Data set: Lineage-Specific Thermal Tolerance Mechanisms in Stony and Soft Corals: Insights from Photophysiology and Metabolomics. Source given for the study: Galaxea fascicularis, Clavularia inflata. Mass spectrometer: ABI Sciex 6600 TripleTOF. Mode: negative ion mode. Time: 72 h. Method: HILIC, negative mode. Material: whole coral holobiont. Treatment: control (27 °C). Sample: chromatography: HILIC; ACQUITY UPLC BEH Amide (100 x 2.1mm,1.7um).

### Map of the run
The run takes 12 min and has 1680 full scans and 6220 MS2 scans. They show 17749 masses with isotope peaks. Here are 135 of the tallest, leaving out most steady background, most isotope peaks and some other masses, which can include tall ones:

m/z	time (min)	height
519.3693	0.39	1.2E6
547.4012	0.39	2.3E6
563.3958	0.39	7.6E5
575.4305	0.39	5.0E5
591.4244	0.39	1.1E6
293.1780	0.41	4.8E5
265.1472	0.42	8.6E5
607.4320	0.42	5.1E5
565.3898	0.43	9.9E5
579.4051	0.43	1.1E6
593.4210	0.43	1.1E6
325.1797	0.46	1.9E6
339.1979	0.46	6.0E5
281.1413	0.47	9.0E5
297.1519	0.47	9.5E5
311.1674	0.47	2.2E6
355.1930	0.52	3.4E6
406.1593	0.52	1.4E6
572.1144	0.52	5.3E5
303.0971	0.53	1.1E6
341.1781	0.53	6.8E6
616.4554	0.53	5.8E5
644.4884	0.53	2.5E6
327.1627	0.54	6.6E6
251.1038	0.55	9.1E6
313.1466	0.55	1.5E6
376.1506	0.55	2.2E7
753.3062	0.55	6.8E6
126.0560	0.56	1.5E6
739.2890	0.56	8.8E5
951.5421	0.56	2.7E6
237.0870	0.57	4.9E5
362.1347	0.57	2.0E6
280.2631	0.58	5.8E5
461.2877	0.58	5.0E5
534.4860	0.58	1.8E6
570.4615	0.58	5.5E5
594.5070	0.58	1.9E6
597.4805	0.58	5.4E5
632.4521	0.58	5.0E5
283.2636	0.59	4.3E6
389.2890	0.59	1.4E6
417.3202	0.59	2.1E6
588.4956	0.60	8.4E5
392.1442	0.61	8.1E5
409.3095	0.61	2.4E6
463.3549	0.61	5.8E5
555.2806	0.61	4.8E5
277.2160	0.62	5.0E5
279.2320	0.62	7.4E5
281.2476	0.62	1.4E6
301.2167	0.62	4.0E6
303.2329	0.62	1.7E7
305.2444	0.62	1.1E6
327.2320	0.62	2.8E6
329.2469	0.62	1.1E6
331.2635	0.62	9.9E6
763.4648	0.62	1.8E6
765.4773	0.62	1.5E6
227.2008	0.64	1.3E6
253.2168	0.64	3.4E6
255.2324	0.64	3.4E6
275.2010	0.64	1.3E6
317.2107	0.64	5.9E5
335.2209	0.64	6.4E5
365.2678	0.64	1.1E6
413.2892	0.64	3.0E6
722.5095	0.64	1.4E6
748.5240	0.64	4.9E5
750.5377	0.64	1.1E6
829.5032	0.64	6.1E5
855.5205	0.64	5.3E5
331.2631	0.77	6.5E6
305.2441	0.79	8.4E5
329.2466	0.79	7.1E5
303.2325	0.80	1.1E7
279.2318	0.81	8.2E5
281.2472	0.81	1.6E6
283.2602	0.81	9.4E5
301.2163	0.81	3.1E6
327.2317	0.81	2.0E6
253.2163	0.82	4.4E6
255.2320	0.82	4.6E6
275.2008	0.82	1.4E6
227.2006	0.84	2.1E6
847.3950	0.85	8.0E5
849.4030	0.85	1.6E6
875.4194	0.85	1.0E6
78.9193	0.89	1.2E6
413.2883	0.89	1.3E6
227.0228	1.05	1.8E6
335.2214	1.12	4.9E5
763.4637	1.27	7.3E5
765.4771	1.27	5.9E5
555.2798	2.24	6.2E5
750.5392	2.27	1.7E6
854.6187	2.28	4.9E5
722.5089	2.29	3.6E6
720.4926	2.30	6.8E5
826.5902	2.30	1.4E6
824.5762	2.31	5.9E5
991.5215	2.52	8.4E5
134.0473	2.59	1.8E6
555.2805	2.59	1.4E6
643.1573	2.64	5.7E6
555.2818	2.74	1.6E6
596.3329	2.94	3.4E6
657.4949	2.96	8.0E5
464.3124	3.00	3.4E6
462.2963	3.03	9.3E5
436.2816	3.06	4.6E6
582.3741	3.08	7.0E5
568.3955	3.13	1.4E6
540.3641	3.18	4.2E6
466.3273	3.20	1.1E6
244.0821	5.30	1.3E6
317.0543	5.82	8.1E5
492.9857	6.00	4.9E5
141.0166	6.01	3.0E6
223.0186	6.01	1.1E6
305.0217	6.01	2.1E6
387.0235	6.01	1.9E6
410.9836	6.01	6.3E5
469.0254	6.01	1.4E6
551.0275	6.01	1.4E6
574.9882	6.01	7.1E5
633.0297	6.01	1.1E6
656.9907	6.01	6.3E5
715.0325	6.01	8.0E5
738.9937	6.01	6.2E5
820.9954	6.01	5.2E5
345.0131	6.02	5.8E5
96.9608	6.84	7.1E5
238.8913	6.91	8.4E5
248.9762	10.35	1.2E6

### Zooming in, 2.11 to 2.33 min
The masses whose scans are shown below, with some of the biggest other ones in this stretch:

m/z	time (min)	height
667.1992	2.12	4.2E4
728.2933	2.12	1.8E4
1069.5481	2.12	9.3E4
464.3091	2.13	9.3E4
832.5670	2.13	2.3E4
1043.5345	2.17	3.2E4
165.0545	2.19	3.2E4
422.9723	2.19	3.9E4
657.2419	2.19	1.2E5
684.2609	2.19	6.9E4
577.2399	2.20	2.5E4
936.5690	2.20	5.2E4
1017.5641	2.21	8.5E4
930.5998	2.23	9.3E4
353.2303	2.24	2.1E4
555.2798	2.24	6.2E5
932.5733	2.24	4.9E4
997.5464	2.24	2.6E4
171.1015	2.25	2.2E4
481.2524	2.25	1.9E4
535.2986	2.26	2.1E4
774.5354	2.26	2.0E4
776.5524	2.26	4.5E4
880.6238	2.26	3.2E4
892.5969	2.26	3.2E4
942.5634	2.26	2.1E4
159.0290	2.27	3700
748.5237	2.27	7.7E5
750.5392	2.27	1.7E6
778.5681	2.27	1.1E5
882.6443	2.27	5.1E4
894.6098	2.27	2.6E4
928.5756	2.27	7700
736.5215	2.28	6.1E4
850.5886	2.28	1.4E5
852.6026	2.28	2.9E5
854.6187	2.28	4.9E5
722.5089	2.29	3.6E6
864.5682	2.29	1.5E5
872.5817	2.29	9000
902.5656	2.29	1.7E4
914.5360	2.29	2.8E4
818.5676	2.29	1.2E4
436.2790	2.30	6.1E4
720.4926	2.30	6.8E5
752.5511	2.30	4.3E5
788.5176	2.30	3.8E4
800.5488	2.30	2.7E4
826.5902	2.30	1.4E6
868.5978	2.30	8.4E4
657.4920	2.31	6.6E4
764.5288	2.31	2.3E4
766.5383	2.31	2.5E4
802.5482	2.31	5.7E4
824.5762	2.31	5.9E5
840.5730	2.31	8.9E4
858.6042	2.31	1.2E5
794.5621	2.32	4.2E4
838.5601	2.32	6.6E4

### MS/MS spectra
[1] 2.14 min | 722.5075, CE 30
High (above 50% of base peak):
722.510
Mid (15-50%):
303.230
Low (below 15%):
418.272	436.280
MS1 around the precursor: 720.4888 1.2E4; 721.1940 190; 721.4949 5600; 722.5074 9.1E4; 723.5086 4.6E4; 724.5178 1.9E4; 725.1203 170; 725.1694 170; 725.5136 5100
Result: Likely formula C41H74NO7P ([M-H]-, ion C41H73NO7P-). Class: Glycerophospholipids.
Peak formulas, by exact mass: 303.230 = C20H31O2- | 436.280 = C21H43NO6P- | 722.510 = C41H73NO7P- (precursor)

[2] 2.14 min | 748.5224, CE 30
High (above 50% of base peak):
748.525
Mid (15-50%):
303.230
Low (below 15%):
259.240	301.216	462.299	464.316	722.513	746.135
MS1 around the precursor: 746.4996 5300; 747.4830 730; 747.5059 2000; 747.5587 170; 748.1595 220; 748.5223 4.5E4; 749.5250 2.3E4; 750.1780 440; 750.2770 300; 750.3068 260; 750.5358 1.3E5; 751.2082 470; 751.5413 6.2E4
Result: Likely formula C43H76NO7P ([M-H]-, ion C43H75NO7P-).
Peak formulas, by exact mass: 301.216 = C20H29O2- | 303.230 = C20H31O2- | 462.299 = C23H45NO6P- | 464.316 = C23H47NO6P- | 722.513 = C41H73NO7P- | 748.525 = C43H75NO7P- (precursor)

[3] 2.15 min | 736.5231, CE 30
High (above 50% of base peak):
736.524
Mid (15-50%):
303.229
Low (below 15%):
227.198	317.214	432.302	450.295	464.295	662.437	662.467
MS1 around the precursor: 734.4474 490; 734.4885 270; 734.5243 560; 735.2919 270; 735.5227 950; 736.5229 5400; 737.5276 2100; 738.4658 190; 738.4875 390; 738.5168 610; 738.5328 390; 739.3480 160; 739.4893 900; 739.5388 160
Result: Likely formula C42H76NO7P ([M-H]-, ion C42H75NO7P-). Class: Glycerophospholipids.
Peak formulas, by exact mass: 303.229 = C20H31O2- | 450.295 = C22H45NO6P- | 736.524 = C42H75NO7P- (precursor)

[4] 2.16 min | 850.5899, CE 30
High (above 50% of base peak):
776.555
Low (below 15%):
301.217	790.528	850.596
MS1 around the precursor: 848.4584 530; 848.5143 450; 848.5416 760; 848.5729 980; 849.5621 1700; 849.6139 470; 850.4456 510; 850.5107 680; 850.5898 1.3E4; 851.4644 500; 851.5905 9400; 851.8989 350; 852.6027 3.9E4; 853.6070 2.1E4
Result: Probably PC O-38:6, C46H82NO7P, as [M+CH3COO]-. This scan alone may not settle the call.
Peak formulas, by exact mass: 776.555 = C45H79NO7P- | 850.596 = C48H85NO9P- (precursor)

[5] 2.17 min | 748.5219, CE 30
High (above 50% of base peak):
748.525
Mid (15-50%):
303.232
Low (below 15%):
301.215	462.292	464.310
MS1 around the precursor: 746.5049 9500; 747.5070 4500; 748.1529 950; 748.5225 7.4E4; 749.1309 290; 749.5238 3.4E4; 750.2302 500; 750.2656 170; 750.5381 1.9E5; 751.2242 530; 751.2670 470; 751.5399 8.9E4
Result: Likely formula C43H76NO7P ([M-H]-, ion C43H75NO7P-). Class: Glycerophospholipids.
Peak formulas, by exact mass: 301.215 = C20H29O2- | 303.232 = C20H31O2- | 464.310 = C23H47NO6P- | 748.525 = C43H75NO7P- (precursor)

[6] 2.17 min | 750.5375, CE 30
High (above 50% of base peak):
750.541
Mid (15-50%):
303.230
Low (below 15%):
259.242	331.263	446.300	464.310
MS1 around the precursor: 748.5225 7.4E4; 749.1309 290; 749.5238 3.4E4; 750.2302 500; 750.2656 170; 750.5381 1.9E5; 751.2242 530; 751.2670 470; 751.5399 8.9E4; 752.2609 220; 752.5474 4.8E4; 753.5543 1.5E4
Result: Likely formula C43H78NO7P ([M-H]-, ion C43H77NO7P-).
Peak formulas, by exact mass: 303.230 = C20H31O2- | 331.263 = C22H35O2- | 464.310 = C23H47NO6P- | 750.541 = C43H77NO7P- (precursor)

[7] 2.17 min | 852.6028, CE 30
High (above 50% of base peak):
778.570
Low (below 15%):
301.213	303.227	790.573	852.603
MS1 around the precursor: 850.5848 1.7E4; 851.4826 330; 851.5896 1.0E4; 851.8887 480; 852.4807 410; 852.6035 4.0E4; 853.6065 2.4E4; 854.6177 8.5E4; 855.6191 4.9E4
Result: Probably PC O-38:5, C46H84NO7P, as [M+CH3COO]-.
Peak formulas, by exact mass: 778.570 = C45H81NO7P- | 852.603 = C48H87NO9P- (precursor)

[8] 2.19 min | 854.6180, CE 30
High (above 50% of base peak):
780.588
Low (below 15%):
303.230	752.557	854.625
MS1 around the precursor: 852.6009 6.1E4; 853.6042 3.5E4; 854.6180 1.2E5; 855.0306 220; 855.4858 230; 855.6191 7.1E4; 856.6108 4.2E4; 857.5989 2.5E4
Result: Likely formula C46H86NO7P ([M+CH3COO]-, ion C48H89NO9P-). Class: Glycerophospholipids. This scan alone may not settle the call.
Peak formulas, by exact mass: 780.588 = C45H83NO7P- | 854.625 = C48H89NO9P- (precursor)

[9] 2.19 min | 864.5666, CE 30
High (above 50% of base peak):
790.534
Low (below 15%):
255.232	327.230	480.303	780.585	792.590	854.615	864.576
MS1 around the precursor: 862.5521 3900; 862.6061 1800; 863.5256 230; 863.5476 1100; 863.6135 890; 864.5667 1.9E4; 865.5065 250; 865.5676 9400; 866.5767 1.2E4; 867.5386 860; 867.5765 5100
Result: Probably PC 38:6, C46H80NO8P, as [M+CH3COO]-.
Peak formulas, by exact mass: 790.534 = C45H77NO8P- | 864.576 = C48H83NO10P- (precursor)

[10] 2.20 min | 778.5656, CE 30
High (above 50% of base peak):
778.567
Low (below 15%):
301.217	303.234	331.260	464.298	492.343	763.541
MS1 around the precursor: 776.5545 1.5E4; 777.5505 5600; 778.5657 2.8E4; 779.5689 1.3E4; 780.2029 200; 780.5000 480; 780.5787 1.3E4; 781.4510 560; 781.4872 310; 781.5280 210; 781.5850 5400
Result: Appears at about the same time as scan 7, whose fragments include this mass, so it may be a piece broken off in the ion source. From this scan alone: Likely formula C45H82NO7P ([M-H]-, ion C45H81NO7P-). Class: Glycerophospholipids.
Peak formulas, by exact mass: 301.217 = C20H29O2- | 303.234 = C20H31O2- | 331.260 = C22H35O2- | 492.343 = C25H51NO6P- | 778.567 = C45H81NO7P- (precursor)

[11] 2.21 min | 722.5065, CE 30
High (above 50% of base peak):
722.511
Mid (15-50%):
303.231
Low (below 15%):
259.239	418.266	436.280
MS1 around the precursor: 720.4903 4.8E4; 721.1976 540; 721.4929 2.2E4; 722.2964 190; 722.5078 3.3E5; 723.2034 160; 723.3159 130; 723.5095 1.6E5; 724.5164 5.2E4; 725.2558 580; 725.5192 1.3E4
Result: Likely formula C41H74NO7P ([M-H]-, ion C41H73NO7P-). Class: Glycerophospholipids.
Peak formulas, by exact mass: 303.231 = C20H31O2- | 436.280 = C21H43NO6P- | 722.511 = C41H73NO7P- (precursor)

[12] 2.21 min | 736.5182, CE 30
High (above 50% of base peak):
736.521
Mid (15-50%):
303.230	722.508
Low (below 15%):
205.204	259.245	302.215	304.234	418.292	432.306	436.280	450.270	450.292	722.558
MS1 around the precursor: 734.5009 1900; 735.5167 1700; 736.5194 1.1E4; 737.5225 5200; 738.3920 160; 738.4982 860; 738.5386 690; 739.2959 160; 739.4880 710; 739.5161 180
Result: Likely formula C42H76NO7P ([M-H]-, ion C42H75NO7P-).
Peak formulas, by exact mass: 303.230 = C20H31O2- | 436.280 = C21H43NO6P- | 722.508 = C41H73NO7P- | 736.521 = C42H75NO7P- (precursor)

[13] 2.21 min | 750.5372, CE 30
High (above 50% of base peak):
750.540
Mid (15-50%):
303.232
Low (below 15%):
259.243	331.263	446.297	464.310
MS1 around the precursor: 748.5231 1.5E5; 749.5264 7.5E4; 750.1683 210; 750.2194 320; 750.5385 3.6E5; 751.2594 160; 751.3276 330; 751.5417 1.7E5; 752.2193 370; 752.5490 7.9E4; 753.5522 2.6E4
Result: Likely formula C43H78NO7P ([M-H]-, ion C43H77NO7P-). Class: Glycerophospholipids.
Peak formulas, by exact mass: 303.232 = C20H31O2- | 464.310 = C23H47NO6P- | 750.540 = C43H77NO7P- (precursor)

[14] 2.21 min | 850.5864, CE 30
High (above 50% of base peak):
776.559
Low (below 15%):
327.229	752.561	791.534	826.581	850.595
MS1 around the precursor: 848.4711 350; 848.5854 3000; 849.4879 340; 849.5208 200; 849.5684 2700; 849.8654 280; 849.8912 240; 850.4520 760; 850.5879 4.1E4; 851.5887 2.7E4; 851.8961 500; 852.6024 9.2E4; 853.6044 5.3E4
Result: Probably PC O-38:6, C46H82NO7P, as [M+CH3COO]-.

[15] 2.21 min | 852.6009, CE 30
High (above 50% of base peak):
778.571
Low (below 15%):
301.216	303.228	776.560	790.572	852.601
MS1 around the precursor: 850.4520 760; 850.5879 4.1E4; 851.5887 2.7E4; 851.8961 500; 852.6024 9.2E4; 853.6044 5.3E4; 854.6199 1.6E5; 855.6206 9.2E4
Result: Probably PC O-38:6, C46H82NO7P, as [M+CH3COO]-. The selected precursor is its M+2 isotope peak.

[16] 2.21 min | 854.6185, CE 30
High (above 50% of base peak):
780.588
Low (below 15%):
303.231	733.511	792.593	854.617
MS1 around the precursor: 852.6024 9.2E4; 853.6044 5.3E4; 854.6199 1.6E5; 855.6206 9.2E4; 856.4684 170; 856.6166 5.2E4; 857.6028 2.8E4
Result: Likely formula C46H86NO7P ([M+CH3COO]-, ion C48H89NO9P-). Class: Glycerophospholipids.

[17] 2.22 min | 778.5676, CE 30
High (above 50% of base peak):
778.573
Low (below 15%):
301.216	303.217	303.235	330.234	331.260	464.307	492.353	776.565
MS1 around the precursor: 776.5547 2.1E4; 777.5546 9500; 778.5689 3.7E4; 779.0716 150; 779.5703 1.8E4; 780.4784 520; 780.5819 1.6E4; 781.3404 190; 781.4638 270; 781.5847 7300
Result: Appears at about the same time as scan 7, whose fragments include this mass, so it may be a piece formed before the scan. From this scan alone: [M-H]- of PE O-40:5, C45H82NO7P.
Peak formulas, by exact mass: 301.216 = C20H29O2- | 303.235 = C20H31O2- | 331.260 = C22H35O2-

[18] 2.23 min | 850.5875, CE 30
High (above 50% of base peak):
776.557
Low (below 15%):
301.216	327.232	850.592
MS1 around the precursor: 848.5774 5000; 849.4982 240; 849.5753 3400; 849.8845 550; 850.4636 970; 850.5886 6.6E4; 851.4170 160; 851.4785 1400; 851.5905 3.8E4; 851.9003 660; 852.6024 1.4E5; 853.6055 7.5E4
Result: Probably PC O-38:6, C46H82NO7P, as [M+CH3COO]-.
Peak formulas, by exact mass: 776.557 = C45H79NO7P- | 850.592 = C48H85NO9P- (precursor)

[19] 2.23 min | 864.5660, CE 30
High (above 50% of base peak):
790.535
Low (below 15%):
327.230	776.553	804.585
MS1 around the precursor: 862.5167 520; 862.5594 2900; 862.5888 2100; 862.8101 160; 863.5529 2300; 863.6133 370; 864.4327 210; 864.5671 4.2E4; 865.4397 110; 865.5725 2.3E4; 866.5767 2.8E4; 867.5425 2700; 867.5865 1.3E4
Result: Probably PC 38:6, C46H80NO8P, as [M+CH3COO]-.
Peak formulas, by exact mass: 790.535 = C45H77NO8P-

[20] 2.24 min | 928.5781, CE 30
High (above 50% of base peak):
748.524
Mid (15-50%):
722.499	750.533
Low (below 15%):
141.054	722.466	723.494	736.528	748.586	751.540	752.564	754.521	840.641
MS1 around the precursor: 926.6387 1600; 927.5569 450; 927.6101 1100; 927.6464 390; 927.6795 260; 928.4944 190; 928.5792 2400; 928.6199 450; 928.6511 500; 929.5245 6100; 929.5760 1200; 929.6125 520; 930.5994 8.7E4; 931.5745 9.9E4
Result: Ion formula probably C50H88ClNO10P-. This ion alone may not settle the call.

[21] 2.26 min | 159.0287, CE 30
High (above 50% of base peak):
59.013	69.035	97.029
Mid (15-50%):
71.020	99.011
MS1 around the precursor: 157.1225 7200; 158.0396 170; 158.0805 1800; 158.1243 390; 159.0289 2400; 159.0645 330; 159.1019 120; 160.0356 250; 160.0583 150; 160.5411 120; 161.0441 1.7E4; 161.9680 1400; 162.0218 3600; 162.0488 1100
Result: The ion is C6H7O5-.
Peak formulas, by exact mass: 59.013 = C2H3O2- | 69.035 = C4H5O- | 97.029 = C5H5O2-

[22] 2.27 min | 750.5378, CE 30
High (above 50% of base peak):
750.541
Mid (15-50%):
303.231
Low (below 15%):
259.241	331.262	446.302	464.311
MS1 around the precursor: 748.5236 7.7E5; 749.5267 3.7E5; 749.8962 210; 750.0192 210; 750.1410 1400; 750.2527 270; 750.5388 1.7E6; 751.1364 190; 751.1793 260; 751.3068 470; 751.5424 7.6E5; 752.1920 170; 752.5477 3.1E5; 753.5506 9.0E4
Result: Likely formula C43H78NO7P ([M-H]-, ion C43H77NO7P-). Class: Glycerophospholipids.
Peak formulas, by exact mass: 303.231 = C20H31O2- | 331.262 = C22H35O2- | 464.311 = C23H47NO6P- | 750.541 = C43H77NO7P- (precursor)

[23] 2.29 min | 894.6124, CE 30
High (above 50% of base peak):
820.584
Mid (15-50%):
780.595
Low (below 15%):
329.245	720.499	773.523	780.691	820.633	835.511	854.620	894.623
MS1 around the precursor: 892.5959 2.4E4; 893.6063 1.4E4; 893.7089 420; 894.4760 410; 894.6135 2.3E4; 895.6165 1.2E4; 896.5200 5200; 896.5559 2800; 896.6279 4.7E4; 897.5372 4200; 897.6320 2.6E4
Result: Probably PC 40:6, C48H84NO8P, as [M+CH3COO]-. The selected precursor is its M+2 isotope peak.

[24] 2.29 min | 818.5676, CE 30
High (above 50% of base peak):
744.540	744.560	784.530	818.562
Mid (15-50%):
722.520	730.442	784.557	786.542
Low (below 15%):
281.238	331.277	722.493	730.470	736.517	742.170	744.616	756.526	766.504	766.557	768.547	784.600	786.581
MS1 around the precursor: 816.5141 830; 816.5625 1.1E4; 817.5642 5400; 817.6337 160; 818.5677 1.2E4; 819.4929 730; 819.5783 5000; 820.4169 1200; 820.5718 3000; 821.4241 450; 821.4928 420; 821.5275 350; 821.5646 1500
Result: The ion is C47H81NO8P-. This ion alone may not settle the call.

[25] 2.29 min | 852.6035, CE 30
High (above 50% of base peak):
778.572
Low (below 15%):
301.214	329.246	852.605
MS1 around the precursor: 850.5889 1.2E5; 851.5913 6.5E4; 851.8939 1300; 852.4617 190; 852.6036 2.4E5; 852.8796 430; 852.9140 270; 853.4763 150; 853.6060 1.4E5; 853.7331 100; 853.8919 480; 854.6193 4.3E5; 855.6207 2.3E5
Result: Probably PC O-38:6, C46H82NO7P, as [M+CH3COO]-. The selected precursor is its M+2 isotope peak.

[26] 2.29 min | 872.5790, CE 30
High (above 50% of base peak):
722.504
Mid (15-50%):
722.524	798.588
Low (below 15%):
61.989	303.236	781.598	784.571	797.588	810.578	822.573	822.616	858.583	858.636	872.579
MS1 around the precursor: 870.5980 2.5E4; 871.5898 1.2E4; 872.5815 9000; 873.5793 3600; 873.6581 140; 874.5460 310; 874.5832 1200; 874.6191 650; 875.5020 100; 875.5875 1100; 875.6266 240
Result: Ion formula probably C48H84NNaO9P-. This ion alone may not settle the call.
Peak formulas, by exact mass: 303.236 = C20H31O2- | 872.579 = C48H84NNaO9P- (precursor)

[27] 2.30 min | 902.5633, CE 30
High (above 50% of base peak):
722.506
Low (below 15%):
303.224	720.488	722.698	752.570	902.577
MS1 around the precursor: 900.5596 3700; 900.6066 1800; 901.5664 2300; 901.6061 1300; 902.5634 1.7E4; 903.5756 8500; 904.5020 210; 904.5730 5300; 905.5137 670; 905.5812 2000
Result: Ion formula probably C47H85NO13P-. This scan alone may not settle the call.

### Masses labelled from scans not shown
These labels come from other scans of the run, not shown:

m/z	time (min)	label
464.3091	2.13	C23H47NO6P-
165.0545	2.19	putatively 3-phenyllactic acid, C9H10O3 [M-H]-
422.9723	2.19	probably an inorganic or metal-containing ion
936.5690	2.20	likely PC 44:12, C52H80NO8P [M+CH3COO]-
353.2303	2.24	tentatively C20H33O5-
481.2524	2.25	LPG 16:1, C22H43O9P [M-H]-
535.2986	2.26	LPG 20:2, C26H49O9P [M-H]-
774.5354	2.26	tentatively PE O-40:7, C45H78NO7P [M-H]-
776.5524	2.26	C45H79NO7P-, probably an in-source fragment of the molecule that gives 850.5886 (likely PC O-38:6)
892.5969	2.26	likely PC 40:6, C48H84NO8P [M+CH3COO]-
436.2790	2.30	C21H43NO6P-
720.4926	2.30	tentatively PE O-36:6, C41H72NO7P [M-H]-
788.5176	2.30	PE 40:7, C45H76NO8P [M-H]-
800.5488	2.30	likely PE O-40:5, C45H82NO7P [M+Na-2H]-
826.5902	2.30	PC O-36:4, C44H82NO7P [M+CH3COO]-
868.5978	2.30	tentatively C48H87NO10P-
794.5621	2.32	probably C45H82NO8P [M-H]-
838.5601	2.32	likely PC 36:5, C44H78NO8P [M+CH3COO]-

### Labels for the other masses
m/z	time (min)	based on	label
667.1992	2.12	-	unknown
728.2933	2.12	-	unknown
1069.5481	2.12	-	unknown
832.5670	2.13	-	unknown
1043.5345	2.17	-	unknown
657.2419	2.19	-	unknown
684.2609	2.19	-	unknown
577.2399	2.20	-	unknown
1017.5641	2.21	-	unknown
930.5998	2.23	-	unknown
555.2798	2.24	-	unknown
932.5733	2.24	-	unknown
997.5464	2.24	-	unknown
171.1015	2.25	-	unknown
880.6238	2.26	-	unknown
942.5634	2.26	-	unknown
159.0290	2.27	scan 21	C6H7O5-
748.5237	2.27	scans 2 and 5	probably C43H76NO7P [M-H]-
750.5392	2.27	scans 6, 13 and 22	probably C43H78NO7P [M-H]-
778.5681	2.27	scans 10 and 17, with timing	PE O-40:5, C45H82NO7P [M-H]-, though it may just be an in-source fragment of the molecule that gives 852.6026 (likely PC O-38:5)
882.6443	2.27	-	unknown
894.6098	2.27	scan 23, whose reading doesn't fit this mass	unknown
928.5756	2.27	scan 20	tentatively C50H88ClNO10P-
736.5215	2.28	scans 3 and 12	probably C42H76NO7P [M-H]-
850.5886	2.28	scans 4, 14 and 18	likely PC O-38:6, C46H82NO7P [M+CH3COO]-
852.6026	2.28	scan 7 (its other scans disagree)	likely PC O-38:5, C46H84NO7P [M+CH3COO]-
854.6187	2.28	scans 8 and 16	probably C46H86NO7P [M+CH3COO]-
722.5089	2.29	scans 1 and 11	probably C41H74NO7P [M-H]-
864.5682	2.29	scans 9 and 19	likely PC 38:6, C46H80NO8P [M+CH3COO]-
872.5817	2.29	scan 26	tentatively C48H84NNaO9P-
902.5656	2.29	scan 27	tentatively C47H85NO13P-
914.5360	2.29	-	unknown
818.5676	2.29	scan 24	probably C47H81NO8P-
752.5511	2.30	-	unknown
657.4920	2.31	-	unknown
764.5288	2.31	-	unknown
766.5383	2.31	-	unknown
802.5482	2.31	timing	probably [M+Cl]- of the molecule that gives 826.5902 (PC O-36:4)
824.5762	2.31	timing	probably [M+HCOO]- of the molecule that gives 800.5488 (likely PE O-40:5)
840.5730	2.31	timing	probably [M+HCOO]- of the molecule that gives 794.5621 (C45H82NO8P)
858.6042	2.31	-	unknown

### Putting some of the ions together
- At 2.28 min, 2 masses probably come from one molecule, likely PC O-38:6 (C46H82NO7P): 850.5886 [M+CH3COO]- and 776.5524 fragment.
- At 2.30 min, 2 masses probably come from one molecule, PC O-36:4 (C44H82NO7P): 826.5902 [M+CH3COO]- and 802.5482 [M+Cl]-.
- At 2.30 min, 2 masses probably come from one molecule, likely PE O-40:5 (C45H82NO7P): 800.5488 [M+Na-2H]- and 824.5762 [M+HCOO]-.
- At 2.32 min, 2 masses probably come from one molecule, C45H82NO8P: 794.5621 [M-H]- and 840.5730 [M+HCOO]-.